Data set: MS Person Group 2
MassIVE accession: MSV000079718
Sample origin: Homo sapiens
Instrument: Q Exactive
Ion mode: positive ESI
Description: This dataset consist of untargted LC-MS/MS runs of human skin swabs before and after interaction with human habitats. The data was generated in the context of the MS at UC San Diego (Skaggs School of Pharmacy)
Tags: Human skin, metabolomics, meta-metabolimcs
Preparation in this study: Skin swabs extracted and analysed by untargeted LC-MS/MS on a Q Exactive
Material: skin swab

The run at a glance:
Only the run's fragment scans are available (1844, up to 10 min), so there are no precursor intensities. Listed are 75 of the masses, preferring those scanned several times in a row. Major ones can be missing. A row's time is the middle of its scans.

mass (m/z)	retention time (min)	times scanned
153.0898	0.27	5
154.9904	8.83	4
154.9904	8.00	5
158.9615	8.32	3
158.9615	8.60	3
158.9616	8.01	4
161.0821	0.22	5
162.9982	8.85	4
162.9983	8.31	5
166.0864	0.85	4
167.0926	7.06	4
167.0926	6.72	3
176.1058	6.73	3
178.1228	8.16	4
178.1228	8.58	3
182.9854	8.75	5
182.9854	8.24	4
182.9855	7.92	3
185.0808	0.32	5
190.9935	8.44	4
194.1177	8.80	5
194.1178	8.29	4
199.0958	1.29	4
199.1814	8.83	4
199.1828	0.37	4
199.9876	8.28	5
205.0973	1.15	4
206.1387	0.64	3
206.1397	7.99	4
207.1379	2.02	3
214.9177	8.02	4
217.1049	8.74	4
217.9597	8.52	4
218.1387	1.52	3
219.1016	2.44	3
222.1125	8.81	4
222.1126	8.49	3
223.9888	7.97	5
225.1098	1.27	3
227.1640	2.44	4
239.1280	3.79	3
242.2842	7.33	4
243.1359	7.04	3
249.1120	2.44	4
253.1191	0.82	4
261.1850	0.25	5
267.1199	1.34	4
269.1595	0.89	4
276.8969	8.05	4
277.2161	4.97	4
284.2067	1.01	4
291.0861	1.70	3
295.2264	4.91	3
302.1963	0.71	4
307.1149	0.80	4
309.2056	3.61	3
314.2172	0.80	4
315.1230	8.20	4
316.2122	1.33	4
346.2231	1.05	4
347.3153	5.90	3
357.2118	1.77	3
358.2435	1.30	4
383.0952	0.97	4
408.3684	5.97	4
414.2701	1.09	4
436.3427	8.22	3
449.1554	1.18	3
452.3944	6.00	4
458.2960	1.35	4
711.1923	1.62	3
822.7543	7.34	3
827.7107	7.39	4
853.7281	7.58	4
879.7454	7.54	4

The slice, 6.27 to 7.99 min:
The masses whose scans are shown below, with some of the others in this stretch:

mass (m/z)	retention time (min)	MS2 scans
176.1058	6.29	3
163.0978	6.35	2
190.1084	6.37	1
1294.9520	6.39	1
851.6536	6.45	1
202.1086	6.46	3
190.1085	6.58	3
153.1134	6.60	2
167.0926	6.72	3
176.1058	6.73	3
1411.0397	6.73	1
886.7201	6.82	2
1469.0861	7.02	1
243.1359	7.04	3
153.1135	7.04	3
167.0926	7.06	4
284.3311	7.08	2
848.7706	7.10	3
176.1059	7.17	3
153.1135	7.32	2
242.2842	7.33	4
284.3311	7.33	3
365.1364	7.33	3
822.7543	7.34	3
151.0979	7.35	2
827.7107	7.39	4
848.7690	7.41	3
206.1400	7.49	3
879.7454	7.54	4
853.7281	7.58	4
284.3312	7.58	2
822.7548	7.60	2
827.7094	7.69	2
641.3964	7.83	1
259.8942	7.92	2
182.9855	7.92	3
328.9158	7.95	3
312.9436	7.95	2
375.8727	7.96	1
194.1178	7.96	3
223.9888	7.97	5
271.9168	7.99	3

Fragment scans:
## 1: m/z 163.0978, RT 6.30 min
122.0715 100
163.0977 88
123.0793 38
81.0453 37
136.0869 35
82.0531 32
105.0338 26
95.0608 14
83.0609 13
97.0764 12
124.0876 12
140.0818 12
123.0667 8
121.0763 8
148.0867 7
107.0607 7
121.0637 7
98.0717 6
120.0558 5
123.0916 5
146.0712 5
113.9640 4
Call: Ion formula C8H11N4+; adduct and structure open.
Assigned peaks:
81.0453 C4H5N2+ (loss of C4H6N2)
83.0609 C4H7N2+ (loss of C4H4N2)
95.0608 C5H7N2+ (loss of C3H4N2)
97.0764 C5H9N2+ (loss of C3H2N2)
98.0717 C4H8N3+ (loss of C4H3N)
107.0607 C6H7N2+ (loss of C2H4N2)
120.0558 C6H6N3+ (loss of C2H5N)
121.0763 C7H9N2+ (loss of CH2N2)
122.0715 C6H8N3+ (loss of C2H3N)
123.0667 C5H7N4+ (loss of C3H4)
123.0793 C6H9N3+•
123.0916 C7H11N2+ (loss of CN2)
124.0876 C6H10N3+ (loss of C2HN)
136.0869 C7H10N3+ (loss of HCN)
146.0712 C8H8N3+ (loss of NH3)
163.0977 C8H11N4+ (precursor)

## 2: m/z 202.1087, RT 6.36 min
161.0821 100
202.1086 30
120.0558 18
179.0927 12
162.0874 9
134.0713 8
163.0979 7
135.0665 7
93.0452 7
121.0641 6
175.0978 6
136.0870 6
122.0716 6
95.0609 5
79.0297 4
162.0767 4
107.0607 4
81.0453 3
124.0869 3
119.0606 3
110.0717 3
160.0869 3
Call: Ion formula C10H12N5+; adduct and structure open.
Assigned peaks:
79.0297 C4H3N2+
93.0452 C5H5N2+
95.0609 C5H7N2+
120.0558 C6H6N3+ (loss of C4H6N2)
122.0716 C6H8N3+ (loss of C4H4N2)
134.0713 C7H8N3+ (loss of C3H4N2)
135.0665 C6H7N4+ (loss of C4H5N)
136.0870 C7H10N3+ (loss of C3H2N2)
161.0821 C8H9N4+ (loss of C2H3N)
163.0979 C8H11N4+ (loss of C2HN)
175.0978 C9H11N4+ (loss of HCN)
202.1086 C10H12N5+ (precursor)

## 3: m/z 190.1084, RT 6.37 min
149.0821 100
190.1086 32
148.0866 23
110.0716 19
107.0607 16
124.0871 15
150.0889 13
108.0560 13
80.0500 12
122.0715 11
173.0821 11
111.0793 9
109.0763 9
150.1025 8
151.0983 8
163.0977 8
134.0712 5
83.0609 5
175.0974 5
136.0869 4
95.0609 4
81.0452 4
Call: Ion formula C9H12N5+; adduct and structure open.
Assigned peaks:
80.0500 C5H6N+
81.0452 C4H5N2+
83.0609 C4H7N2+
95.0609 C5H7N2+ (loss of C4H5N3)
107.0607 C6H7N2+ (loss of C3H5N3)
108.0560 C5H6N3+ (loss of C4H6N2)
109.0763 C6H9N2+ (loss of C3H3N3)
110.0716 C5H8N3+ (loss of C4H4N2)
122.0715 C6H8N3+ (loss of C3H4N2)
124.0871 C6H10N3+ (loss of C3H2N2)
134.0712 C7H8N3+ (loss of C2H4N2)
136.0869 C7H10N3+ (loss of C2H2N2)
148.0866 C8H10N3+ (loss of CH2N2)
149.0821 C7H9N4+ (loss of C2H3N)
150.1025 C8H12N3+ (loss of CN2)
151.0983 C7H11N4+ (loss of C2HN)
163.0977 C8H11N4+ (loss of HCN)
173.0821 C9H9N4+ (loss of NH3)
190.1086 C9H12N5+ (precursor)

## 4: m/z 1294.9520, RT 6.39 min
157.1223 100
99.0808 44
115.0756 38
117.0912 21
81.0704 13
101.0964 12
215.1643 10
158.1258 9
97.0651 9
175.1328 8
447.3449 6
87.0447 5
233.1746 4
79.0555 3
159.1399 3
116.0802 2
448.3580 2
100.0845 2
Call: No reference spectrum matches. Formula: undetermined. By mass alone: 157.1223 C9H17O2+, 117.0912 C6H13O2+, 115.0756 C6H11O2+, 101.0964 C6H13O+, 99.0808 C6H11O+, 97.0651 C6H9O+, 87.0447 C4H7O2+, 81.0704 C6H9+.

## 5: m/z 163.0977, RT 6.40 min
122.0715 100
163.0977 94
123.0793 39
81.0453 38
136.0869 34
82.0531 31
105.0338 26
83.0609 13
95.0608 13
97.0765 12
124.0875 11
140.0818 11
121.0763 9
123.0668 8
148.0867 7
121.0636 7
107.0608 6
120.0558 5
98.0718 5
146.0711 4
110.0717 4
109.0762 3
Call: Ion formula C8H11N4+; adduct and structure open.
Assigned peaks:
81.0453 C4H5N2+ (loss of C4H6N2)
83.0609 C4H7N2+ (loss of C4H4N2)
95.0608 C5H7N2+ (loss of C3H4N2)
97.0765 C5H9N2+ (loss of C3H2N2)
98.0718 C4H8N3+ (loss of C4H3N)
107.0608 C6H7N2+ (loss of C2H4N2)
120.0558 C6H6N3+ (loss of C2H5N)
121.0763 C7H9N2+ (loss of CH2N2)
122.0715 C6H8N3+ (loss of C2H3N)
123.0668 C5H7N4+ (loss of C3H4)
123.0793 C6H9N3+•
124.0875 C6H10N3+ (loss of C2HN)
136.0869 C7H10N3+ (loss of HCN)
146.0711 C8H8N3+ (loss of NH3)
163.0977 C8H11N4+ (precursor)

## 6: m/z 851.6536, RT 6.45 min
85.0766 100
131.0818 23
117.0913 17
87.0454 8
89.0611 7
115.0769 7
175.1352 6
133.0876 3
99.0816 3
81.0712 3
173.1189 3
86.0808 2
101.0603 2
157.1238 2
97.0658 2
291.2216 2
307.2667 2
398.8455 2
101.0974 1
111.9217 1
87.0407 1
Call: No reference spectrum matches. Formula: undetermined. By mass alone: 131.0818 C5H11N2O2+, 117.0913 C6H13O2+, 85.0766 C4H9N2+.

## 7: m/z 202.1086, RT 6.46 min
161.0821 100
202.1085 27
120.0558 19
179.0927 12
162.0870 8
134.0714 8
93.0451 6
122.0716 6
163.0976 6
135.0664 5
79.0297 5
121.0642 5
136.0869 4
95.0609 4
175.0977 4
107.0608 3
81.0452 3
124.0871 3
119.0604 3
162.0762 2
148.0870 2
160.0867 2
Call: Ion formula C10H12N5+; adduct and structure open.
Assigned peaks:
79.0297 C4H3N2+
93.0451 C5H5N2+
120.0558 C6H6N3+ (loss of C4H6N2)
122.0716 C6H8N3+ (loss of C4H4N2)
134.0714 C7H8N3+ (loss of C3H4N2)
135.0664 C6H7N4+ (loss of C4H5N)
161.0821 C8H9N4+ (loss of C2H3N)
163.0976 C8H11N4+ (loss of C2HN)
202.1085 C10H12N5+ (precursor)

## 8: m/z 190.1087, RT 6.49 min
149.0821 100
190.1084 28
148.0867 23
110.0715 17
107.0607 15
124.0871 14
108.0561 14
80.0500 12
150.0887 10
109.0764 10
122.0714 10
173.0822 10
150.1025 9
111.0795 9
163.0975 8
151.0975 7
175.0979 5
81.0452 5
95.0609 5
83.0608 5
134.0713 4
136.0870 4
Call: Ion formula C9H12N5+; adduct and structure open.
Assigned peaks:
80.0500 C5H6N+
81.0452 C4H5N2+
83.0608 C4H7N2+
95.0609 C5H7N2+ (loss of C4H5N3)
107.0607 C6H7N2+ (loss of C3H5N3)
108.0561 C5H6N3+ (loss of C4H6N2)
109.0764 C6H9N2+ (loss of C3H3N3)
110.0715 C5H8N3+ (loss of C4H4N2)
122.0714 C6H8N3+ (loss of C3H4N2)
124.0871 C6H10N3+ (loss of C3H2N2)
134.0713 C7H8N3+ (loss of C2H4N2)
136.0870 C7H10N3+ (loss of C2H2N2)
148.0867 C8H10N3+ (loss of CH2N2)
149.0821 C7H9N4+ (loss of C2H3N)
150.1025 C8H12N3+ (loss of CN2)
151.0975 C7H11N4+ (loss of C2HN)
163.0975 C8H11N4+ (loss of HCN)
173.0822 C9H9N4+ (loss of NH3)
190.1084 C9H12N5+ (precursor)

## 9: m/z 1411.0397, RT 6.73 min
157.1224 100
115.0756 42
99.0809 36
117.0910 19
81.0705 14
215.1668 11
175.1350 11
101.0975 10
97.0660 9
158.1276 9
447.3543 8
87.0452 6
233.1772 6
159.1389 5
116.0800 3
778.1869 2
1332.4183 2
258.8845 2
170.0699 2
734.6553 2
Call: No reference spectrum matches. Formula: undetermined. By mass alone: 157.1224 C9H17O2+, 117.0910 C6H13O2+, 115.0756 C6H11O2+, 99.0809 C6H11O+, 81.0705 C6H9+.

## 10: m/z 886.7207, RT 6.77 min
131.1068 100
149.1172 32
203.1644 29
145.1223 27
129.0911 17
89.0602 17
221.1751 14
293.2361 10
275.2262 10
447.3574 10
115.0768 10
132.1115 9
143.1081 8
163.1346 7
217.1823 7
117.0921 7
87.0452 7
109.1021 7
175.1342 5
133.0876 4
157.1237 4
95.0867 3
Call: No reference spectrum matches. Formula: undetermined. By mass alone: 149.1172 C7H17O3+, 145.1223 C8H17O2+, 131.1068 C7H15O2+, 129.0911 C7H13O2+, 89.0602 C4H9O2+. Often a marker: 89.0602 (polyethylene glycol unit); isomers are possible.

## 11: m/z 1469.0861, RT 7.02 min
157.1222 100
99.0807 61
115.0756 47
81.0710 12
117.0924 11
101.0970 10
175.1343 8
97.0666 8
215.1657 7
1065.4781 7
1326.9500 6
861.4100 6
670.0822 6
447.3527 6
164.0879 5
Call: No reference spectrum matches. Formula: undetermined. By mass alone: 115.0756 C6H11O2+, 99.0807 C6H11O+.

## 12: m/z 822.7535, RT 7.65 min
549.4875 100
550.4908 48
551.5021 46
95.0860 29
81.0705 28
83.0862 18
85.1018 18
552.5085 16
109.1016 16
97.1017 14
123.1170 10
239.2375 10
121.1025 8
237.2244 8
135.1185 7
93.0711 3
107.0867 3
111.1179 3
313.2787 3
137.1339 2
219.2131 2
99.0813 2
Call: [M+NH4]+ of TG 48:1, C51H96O6 (rule-based lipid annotation). Sum composition; the individual chains are not resolved.
Assigned peaks:
81.0705 C6H9+
83.0862 C6H11+
85.1018 C6H13+
95.0860 C7H11+
97.1017 C7H13+
109.1016 C8H13+
123.1170 C9H15+
239.2375 C16H31O+
549.4875 C35H65O4+
551.5021 C35H67O4+

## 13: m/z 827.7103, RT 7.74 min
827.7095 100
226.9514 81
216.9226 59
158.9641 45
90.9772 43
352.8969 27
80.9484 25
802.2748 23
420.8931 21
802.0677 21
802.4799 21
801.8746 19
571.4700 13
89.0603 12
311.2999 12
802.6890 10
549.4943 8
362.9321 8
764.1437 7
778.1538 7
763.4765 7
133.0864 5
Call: Best ion formula, uncertain: C51H96NaO6+. Another ion of the same compound would help confirm this. Some main peaks are unassigned, so the spectrum may be mixed.

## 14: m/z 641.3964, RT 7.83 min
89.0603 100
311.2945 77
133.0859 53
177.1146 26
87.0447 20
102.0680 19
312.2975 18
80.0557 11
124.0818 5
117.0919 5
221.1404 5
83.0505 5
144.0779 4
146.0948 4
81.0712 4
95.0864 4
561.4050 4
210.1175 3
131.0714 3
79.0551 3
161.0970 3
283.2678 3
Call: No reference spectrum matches. Formula: undetermined. By mass alone: 89.0603 C4H9O2+, 87.0447 C4H7O2+. Often a marker: 89.0603 (polyethylene glycol unit); isomers are possible.

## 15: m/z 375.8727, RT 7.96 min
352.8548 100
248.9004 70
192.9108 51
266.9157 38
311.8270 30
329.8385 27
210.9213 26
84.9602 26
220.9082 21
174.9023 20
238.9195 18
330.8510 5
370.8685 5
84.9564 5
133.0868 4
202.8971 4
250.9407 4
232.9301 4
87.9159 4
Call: Reads as inorganic or metal-containing ion.

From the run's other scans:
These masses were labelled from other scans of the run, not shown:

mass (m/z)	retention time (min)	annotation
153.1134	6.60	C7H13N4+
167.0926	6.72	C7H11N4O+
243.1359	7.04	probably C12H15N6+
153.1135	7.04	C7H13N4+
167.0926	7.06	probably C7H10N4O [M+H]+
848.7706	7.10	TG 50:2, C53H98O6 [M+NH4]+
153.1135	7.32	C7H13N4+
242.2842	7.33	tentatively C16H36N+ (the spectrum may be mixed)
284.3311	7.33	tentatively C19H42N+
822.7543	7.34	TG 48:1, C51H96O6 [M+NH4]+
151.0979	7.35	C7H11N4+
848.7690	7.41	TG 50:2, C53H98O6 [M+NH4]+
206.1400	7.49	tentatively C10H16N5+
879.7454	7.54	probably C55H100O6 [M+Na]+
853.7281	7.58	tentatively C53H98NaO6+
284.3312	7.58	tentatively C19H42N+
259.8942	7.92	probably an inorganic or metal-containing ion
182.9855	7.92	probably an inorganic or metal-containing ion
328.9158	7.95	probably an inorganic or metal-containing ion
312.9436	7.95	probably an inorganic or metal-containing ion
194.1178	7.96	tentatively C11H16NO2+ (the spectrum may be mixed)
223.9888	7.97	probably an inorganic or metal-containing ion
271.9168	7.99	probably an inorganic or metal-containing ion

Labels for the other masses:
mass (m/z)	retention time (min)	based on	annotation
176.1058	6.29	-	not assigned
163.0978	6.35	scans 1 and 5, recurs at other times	C8H11N4+ (perhaps background, or a peak's tail)
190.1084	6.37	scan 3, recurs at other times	C9H12N5+ (perhaps background, or a peak's tail)
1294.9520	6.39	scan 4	not assigned
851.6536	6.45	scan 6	not assigned
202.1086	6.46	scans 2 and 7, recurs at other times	C10H12N5+ (perhaps background, or a peak's tail)
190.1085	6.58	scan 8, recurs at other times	C9H12N5+ (perhaps background, or a peak's tail)
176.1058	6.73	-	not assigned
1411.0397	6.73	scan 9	not assigned
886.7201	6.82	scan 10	not assigned
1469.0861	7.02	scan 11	not assigned
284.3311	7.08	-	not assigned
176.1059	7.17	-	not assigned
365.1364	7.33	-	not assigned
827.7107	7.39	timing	probably [M+Na]+ of the molecule that gives 822.7543 (TG 48:1)
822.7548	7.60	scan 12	TG 48:1, C51H96O6 [M+NH4]+
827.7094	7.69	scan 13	tentatively C51H96NaO6+ (the spectrum may be mixed)
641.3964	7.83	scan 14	not assigned
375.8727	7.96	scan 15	probably an inorganic or metal-containing ion

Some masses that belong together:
- At 7.34 min, 2 masses probably come from one molecule, TG 48:1 (C51H96O6): 822.7543 [M+NH4]+ and 827.7107 [M+Na]+.